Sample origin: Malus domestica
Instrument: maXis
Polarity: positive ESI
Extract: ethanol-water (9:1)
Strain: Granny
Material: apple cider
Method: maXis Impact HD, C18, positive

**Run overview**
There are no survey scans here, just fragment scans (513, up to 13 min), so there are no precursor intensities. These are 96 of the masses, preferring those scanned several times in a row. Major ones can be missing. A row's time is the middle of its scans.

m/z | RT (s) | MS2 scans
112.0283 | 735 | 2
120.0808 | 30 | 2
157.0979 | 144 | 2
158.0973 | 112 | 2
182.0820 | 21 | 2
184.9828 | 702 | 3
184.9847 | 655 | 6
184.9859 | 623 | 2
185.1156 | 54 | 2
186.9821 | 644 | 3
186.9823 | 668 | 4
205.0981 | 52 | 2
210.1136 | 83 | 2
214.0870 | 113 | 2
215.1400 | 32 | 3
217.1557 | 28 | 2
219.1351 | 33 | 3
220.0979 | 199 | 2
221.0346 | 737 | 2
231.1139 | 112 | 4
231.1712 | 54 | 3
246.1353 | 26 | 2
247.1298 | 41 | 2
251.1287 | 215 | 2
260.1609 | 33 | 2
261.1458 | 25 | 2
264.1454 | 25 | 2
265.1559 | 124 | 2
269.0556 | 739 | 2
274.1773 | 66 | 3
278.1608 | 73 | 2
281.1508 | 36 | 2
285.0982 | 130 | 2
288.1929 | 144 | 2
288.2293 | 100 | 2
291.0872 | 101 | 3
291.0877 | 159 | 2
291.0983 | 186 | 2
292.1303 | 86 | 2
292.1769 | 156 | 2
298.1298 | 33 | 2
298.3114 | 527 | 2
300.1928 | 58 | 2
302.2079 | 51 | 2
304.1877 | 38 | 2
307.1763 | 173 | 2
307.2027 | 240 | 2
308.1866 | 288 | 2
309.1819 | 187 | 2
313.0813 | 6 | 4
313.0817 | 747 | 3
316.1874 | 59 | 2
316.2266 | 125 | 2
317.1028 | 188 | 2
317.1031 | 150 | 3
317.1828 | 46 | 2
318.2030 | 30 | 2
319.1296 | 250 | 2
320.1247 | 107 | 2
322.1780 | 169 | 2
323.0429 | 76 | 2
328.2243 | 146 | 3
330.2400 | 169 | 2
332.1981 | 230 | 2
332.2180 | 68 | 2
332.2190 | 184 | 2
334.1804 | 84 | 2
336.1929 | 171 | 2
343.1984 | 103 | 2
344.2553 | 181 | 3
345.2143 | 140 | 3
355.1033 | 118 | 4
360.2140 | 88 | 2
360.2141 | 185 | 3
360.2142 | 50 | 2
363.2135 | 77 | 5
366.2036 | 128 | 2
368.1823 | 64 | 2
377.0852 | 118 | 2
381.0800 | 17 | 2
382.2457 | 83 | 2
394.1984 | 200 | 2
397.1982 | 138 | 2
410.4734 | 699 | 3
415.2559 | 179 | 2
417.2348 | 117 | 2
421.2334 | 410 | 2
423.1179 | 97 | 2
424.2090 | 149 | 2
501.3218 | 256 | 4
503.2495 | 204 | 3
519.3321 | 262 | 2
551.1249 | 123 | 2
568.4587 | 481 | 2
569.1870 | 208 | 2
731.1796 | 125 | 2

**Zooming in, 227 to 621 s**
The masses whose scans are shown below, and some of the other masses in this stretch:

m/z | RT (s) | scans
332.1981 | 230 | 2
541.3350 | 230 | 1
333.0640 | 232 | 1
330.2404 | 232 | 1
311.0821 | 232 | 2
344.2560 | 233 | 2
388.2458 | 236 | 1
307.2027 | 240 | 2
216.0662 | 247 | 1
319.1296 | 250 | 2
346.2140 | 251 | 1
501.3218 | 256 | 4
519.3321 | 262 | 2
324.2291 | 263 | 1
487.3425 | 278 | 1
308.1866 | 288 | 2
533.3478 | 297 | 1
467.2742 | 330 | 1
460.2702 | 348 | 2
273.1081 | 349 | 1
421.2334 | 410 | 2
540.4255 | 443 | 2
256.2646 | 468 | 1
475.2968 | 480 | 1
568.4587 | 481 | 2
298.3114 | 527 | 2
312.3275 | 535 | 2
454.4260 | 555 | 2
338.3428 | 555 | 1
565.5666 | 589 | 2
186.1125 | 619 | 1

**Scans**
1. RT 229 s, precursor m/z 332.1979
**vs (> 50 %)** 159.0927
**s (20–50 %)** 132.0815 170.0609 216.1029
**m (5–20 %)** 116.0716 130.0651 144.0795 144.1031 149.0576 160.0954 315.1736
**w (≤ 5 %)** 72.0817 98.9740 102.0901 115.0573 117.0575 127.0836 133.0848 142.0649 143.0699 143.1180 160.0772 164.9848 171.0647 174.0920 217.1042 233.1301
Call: Small ions: 132.0815 C9H10N+, 130.0651 C9H8N+.

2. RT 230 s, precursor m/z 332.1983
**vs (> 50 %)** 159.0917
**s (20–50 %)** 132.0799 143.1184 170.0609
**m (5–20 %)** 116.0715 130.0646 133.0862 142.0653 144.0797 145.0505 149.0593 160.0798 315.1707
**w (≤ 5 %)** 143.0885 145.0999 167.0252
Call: Ion C18H26N3O3+, likely [M+H]+ of C18H25N3O3; structure open. Confidence 0.98. Class: Carboxylic acids and derivatives.
Assigned peaks: 116.0715 C5H10NO2+; 130.0646 C9H8N+; 142.0653 C10H8N+; 143.1184 C7H15N2O+; 149.0593 C9H9O2+; 159.0917 C10H11N2+; 170.0609 C11H8NO+; 315.1707 C18H23N2O3+ (NH3 lost)

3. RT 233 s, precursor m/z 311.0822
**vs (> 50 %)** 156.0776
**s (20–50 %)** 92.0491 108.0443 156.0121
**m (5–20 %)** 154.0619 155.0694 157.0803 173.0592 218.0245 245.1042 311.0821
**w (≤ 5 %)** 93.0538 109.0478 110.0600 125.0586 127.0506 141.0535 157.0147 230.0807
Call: [M+H]+ of C12H14N4O4S, probably Sulfadimethoxine, COc1cc(NS(=O)(=O)c2ccc(N)cc2)nc(OC)n1. Confidence 0.79. Class: Benzene and substituted derivatives.
Ranked candidates for C12H14N4O4S [M+H]+: Sulfadimethoxine, COc1cc(NS(=O)(=O)c2ccc(N)cc2)nc(OC)n1 79%; sulphamoprine, COc1cc(OC)nc(NS(=O)(=O)c2ccc(N)cc2)n1 9%; Sulfadoxine, COc1ncnc(NS(=O)(=O)c2ccc(N)cc2)c1OC 5%; none of these 7%
Assigned peaks: 92.0491 C6H6N+ from *c1ccc(N)cc1; 108.0443 C6H6NO+; 127.0506 C5H7N2O2+; 154.0619 C6H8N3O2+ from *Nc1cc(OC)nc(OC)n1; 156.0121 C6H6NO2S+ from *S(=O)(=O)c1ccc(N)cc1; 156.0776 C6H10N3O2+ from *Nc1cc(OC)nc(OC)n1; 245.1042 C12H13N4O2+ (H2O2S lost); 311.0821 precursor

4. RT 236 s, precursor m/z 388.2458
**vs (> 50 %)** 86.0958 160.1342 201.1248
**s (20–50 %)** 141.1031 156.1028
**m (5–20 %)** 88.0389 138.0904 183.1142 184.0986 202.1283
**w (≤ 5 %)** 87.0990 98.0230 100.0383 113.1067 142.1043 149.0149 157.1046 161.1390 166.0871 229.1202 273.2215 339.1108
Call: Small ions: 88.0389 C3H6NO2+, 86.0958 C5H12N+.

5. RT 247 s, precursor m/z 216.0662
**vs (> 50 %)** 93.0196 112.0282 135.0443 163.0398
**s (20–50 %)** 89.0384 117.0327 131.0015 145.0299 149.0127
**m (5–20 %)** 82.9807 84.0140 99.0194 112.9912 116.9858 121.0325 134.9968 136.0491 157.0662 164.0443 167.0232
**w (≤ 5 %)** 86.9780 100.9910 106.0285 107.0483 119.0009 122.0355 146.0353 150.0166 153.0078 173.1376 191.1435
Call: Small ions: 89.0384 C7H5+.

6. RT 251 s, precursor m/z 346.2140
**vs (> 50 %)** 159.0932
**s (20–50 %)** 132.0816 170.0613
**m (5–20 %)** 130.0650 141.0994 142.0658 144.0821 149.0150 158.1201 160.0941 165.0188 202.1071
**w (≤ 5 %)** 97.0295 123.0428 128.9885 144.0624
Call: Small ions: 142.0658 C10H8N+, 132.0816 C9H10N+, 130.0650 C9H8N+.

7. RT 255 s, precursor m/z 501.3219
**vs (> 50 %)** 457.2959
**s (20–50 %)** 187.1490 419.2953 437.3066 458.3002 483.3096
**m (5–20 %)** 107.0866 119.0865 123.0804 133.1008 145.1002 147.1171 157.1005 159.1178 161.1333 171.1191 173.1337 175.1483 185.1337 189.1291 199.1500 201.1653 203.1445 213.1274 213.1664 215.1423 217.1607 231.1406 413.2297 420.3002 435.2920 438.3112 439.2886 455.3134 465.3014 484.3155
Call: Ion C30H45O6+, likely [M+H]+ of C30H44O6; structure open. Confidence 0.77.
Assigned peaks: 119.0865 C9H11+; 123.0804 C8H11O+; 133.1008 C10H13+; 147.1171 C11H15+; 157.1005 C12H13+; 159.1178 C12H15+; 161.1333 C12H17+; 175.1483 C13H19+; 187.1490 C14H19+; 213.1274 C15H17O+; 215.1423 C15H19O+; 419.2953 C29H39O2+; 437.3066 C29H41O3+ (CH2O2 + H2O lost); 457.2959 C28H41O5+ (C2H4O lost); 465.3014 C30H41O4+ (2 H2O lost); 483.3096 C30H43O5+ (H2O lost)

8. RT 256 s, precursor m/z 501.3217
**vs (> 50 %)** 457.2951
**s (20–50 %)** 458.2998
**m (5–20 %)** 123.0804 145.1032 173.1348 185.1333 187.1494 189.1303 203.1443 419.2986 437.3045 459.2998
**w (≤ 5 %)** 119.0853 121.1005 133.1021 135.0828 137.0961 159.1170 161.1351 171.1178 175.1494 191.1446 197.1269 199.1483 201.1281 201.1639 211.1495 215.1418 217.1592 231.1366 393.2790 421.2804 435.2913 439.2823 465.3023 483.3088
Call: Ion C30H45O6+, likely [M+H]+ of C30H44O6; structure open. A better scan would help confirm this. Confidence 0.71.
Assigned peaks: 123.0804 C8H11O+; 133.1021 C10H13+; 159.1170 C12H15+; 185.1333 C14H17+; 437.3045 C29H41O3+ (CH2O2 + H2O lost); 457.2951 C28H41O5+ (C2H4O lost); 465.3023 C30H41O4+ (2 H2O lost); 483.3088 C30H43O5+ (H2O lost)

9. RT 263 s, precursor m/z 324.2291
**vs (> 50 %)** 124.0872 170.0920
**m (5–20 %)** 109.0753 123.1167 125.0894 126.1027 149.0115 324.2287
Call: Ion C17H30N3O3+, likely [M+H]+ of C17H29N3O3; structure open. Confidence 0.81.
Assigned peaks: 109.0753 C6H9N2+; 123.1167 C9H15+; 124.0872 C6H10N3+; 126.1027 C6H12N3+; 170.0920 C7H12N3O2+; 324.2287 precursor

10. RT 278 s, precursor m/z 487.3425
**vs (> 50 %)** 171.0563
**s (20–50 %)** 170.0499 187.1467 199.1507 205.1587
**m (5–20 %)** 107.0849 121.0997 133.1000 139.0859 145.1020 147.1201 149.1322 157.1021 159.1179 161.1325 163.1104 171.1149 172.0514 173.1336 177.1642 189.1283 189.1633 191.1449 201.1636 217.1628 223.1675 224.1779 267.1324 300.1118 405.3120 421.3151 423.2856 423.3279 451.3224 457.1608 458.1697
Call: Small ions: 161.1325 C12H17+, 149.1322 C11H17+.

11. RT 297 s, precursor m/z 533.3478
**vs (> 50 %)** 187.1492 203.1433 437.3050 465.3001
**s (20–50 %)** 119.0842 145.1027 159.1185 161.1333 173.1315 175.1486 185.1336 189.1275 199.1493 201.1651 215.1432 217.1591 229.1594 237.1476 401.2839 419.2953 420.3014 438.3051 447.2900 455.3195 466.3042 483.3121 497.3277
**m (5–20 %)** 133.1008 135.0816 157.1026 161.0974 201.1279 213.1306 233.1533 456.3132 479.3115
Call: Ion C31H49O7+, likely [M+H]+ of C31H48O7; structure open. Confidence 0.90.
Assigned peaks: 133.1008 C10H13+; 161.1333 C12H17+; 175.1486 C13H19+; 185.1336 C14H17+; 187.1492 C14H19+; 189.1275 C13H17O+; 201.1279 C14H17O+; 203.1433 C14H19O+; 215.1432 C15H19O+; 217.1591 C15H21O+; 229.1594 C16H21O+; 233.1533 C15H21O2+; 401.2839 C29H37O+; 419.2953 C29H39O2+; 420.3014 C29H40O2+•; 437.3050 C29H41O3+; 447.2900 C30H39O3+; 465.3001 C30H41O4+; 483.3121 C30H43O5+; 497.3277 C31H45O5+ (2 H2O lost)

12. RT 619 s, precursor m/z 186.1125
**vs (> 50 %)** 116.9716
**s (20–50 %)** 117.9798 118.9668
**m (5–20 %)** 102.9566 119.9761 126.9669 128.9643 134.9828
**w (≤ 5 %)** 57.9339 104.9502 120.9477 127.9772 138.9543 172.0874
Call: Likely inorganic or metal-containing ion. Confidence 0.80.

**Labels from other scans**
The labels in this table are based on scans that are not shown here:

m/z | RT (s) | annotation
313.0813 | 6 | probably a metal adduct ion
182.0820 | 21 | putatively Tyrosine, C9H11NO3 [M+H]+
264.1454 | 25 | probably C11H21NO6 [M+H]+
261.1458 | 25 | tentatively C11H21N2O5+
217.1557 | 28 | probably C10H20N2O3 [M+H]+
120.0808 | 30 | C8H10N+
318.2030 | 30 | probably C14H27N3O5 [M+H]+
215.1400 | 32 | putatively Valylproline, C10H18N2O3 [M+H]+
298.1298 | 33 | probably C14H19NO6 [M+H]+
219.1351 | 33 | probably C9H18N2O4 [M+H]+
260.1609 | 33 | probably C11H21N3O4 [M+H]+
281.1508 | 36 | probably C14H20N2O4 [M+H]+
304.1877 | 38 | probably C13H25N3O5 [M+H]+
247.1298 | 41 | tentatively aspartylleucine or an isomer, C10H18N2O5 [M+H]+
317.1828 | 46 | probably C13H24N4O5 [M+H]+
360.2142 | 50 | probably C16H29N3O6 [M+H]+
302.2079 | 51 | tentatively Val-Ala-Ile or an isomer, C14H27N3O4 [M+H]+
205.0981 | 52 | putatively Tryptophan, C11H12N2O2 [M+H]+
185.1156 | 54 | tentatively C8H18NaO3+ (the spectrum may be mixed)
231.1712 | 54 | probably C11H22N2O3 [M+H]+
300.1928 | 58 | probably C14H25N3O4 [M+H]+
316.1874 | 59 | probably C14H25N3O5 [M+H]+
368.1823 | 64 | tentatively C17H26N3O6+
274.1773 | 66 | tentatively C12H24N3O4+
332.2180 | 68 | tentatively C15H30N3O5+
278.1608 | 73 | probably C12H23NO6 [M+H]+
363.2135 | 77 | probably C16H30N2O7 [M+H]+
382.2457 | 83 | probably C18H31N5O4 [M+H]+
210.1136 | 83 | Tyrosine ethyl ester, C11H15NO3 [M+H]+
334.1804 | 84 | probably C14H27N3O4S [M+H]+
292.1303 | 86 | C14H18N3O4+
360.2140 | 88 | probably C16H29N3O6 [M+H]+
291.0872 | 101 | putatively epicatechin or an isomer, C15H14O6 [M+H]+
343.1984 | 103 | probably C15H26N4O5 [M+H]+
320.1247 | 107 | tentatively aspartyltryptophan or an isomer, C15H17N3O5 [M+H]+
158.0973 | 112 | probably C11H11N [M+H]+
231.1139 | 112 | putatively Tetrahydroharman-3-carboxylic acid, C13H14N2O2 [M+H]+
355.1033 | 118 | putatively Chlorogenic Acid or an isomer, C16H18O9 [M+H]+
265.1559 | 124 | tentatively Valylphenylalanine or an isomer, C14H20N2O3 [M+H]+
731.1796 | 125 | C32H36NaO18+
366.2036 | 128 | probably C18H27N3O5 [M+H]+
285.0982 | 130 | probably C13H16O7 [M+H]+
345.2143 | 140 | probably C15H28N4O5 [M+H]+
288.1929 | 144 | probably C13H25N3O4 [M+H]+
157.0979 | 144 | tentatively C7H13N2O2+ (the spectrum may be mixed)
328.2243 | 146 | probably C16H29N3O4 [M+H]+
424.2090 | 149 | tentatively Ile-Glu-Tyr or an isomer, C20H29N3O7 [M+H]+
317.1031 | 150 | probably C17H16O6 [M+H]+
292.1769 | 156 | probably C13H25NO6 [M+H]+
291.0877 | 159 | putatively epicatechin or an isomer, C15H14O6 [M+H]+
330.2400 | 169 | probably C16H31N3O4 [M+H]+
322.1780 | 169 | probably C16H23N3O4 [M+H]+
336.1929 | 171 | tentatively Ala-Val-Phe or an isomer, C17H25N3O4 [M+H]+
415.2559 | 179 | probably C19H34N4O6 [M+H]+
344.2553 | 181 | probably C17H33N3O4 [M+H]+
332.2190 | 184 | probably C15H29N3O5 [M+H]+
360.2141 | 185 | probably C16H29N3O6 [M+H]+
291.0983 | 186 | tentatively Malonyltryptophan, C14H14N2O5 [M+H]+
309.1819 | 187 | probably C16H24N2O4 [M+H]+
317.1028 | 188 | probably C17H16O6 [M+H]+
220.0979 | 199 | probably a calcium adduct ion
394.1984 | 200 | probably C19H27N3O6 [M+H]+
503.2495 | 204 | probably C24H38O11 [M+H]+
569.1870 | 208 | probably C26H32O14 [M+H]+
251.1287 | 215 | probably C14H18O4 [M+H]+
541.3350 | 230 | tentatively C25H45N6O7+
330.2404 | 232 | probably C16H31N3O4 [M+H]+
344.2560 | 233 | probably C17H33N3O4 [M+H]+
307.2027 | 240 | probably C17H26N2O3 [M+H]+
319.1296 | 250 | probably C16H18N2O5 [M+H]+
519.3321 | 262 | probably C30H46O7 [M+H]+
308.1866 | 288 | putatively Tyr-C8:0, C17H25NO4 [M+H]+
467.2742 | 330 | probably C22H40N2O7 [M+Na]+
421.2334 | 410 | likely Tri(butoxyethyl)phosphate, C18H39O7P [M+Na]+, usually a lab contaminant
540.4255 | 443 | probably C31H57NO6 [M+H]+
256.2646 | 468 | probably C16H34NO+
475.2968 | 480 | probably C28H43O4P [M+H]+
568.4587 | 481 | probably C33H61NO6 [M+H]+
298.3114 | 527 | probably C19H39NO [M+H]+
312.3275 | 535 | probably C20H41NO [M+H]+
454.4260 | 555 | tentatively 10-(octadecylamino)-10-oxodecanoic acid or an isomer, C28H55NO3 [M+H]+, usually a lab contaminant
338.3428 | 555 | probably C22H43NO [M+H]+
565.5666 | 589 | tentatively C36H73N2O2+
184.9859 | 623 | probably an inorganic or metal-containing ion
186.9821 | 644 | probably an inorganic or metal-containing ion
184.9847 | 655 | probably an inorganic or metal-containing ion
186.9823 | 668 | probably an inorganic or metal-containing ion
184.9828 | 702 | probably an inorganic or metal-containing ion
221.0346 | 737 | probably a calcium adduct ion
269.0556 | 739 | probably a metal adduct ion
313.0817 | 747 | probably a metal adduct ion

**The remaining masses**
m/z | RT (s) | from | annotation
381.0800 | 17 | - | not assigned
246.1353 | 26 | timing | probably [M+H-H2O]+ of the molecule that gives 264.1454 (C11H21NO6)
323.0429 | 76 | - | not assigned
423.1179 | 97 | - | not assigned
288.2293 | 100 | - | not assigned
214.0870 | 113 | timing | probably [M+H-NH3]+ of the molecule that gives 231.1139 (putatively Tetrahydroharman-3-carboxylic acid)
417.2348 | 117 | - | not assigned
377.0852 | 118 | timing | probably [M+Na]+ of the molecule that gives 355.1033 (putatively Chlorogenic Acid or an isomer)
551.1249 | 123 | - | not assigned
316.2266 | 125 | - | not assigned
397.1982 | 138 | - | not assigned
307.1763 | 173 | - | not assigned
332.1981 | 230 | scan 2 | probably C18H25N3O3 [M+H]+
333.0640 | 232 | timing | probably [M+Na]+ of the molecule that gives 311.0821 (likely Sulfadimethoxine), often an added standard
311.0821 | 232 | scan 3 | likely Sulfadimethoxine, C12H14N4O4S [M+H]+, often an added standard
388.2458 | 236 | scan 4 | not assigned
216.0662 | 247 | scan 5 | not assigned
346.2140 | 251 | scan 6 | not assigned
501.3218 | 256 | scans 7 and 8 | probably C30H44O6 [M+H]+
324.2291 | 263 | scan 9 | probably C17H29N3O3 [M+H]+
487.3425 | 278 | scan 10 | not assigned
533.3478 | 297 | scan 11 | probably C31H48O7 [M+H]+
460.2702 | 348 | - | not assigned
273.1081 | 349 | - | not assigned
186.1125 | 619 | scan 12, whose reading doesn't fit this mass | not assigned
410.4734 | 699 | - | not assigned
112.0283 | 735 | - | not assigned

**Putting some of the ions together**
- At 25 s, 2 masses probably come from one molecule, C11H21NO6: 264.1454 [M+H]+ and 246.1353 [M+H-H2O]+.
- At 112 s, 2 masses probably come from one molecule, putatively Tetrahydroharman-3-carboxylic acid (C13H14N2O2): 231.1139 [M+H]+ and 214.0870 [M+H-NH3]+.
- At 118 s, 2 masses probably come from one molecule, putatively Chlorogenic Acid or an isomer (C16H18O9): 355.1033 [M+H]+ and 377.0852 [M+Na]+.
- At 232 s, 2 masses probably come from one molecule, likely Sulfadimethoxine (C12H14N4O4S), often an added standard: 311.0821 [M+H]+ and 333.0640 [M+Na]+.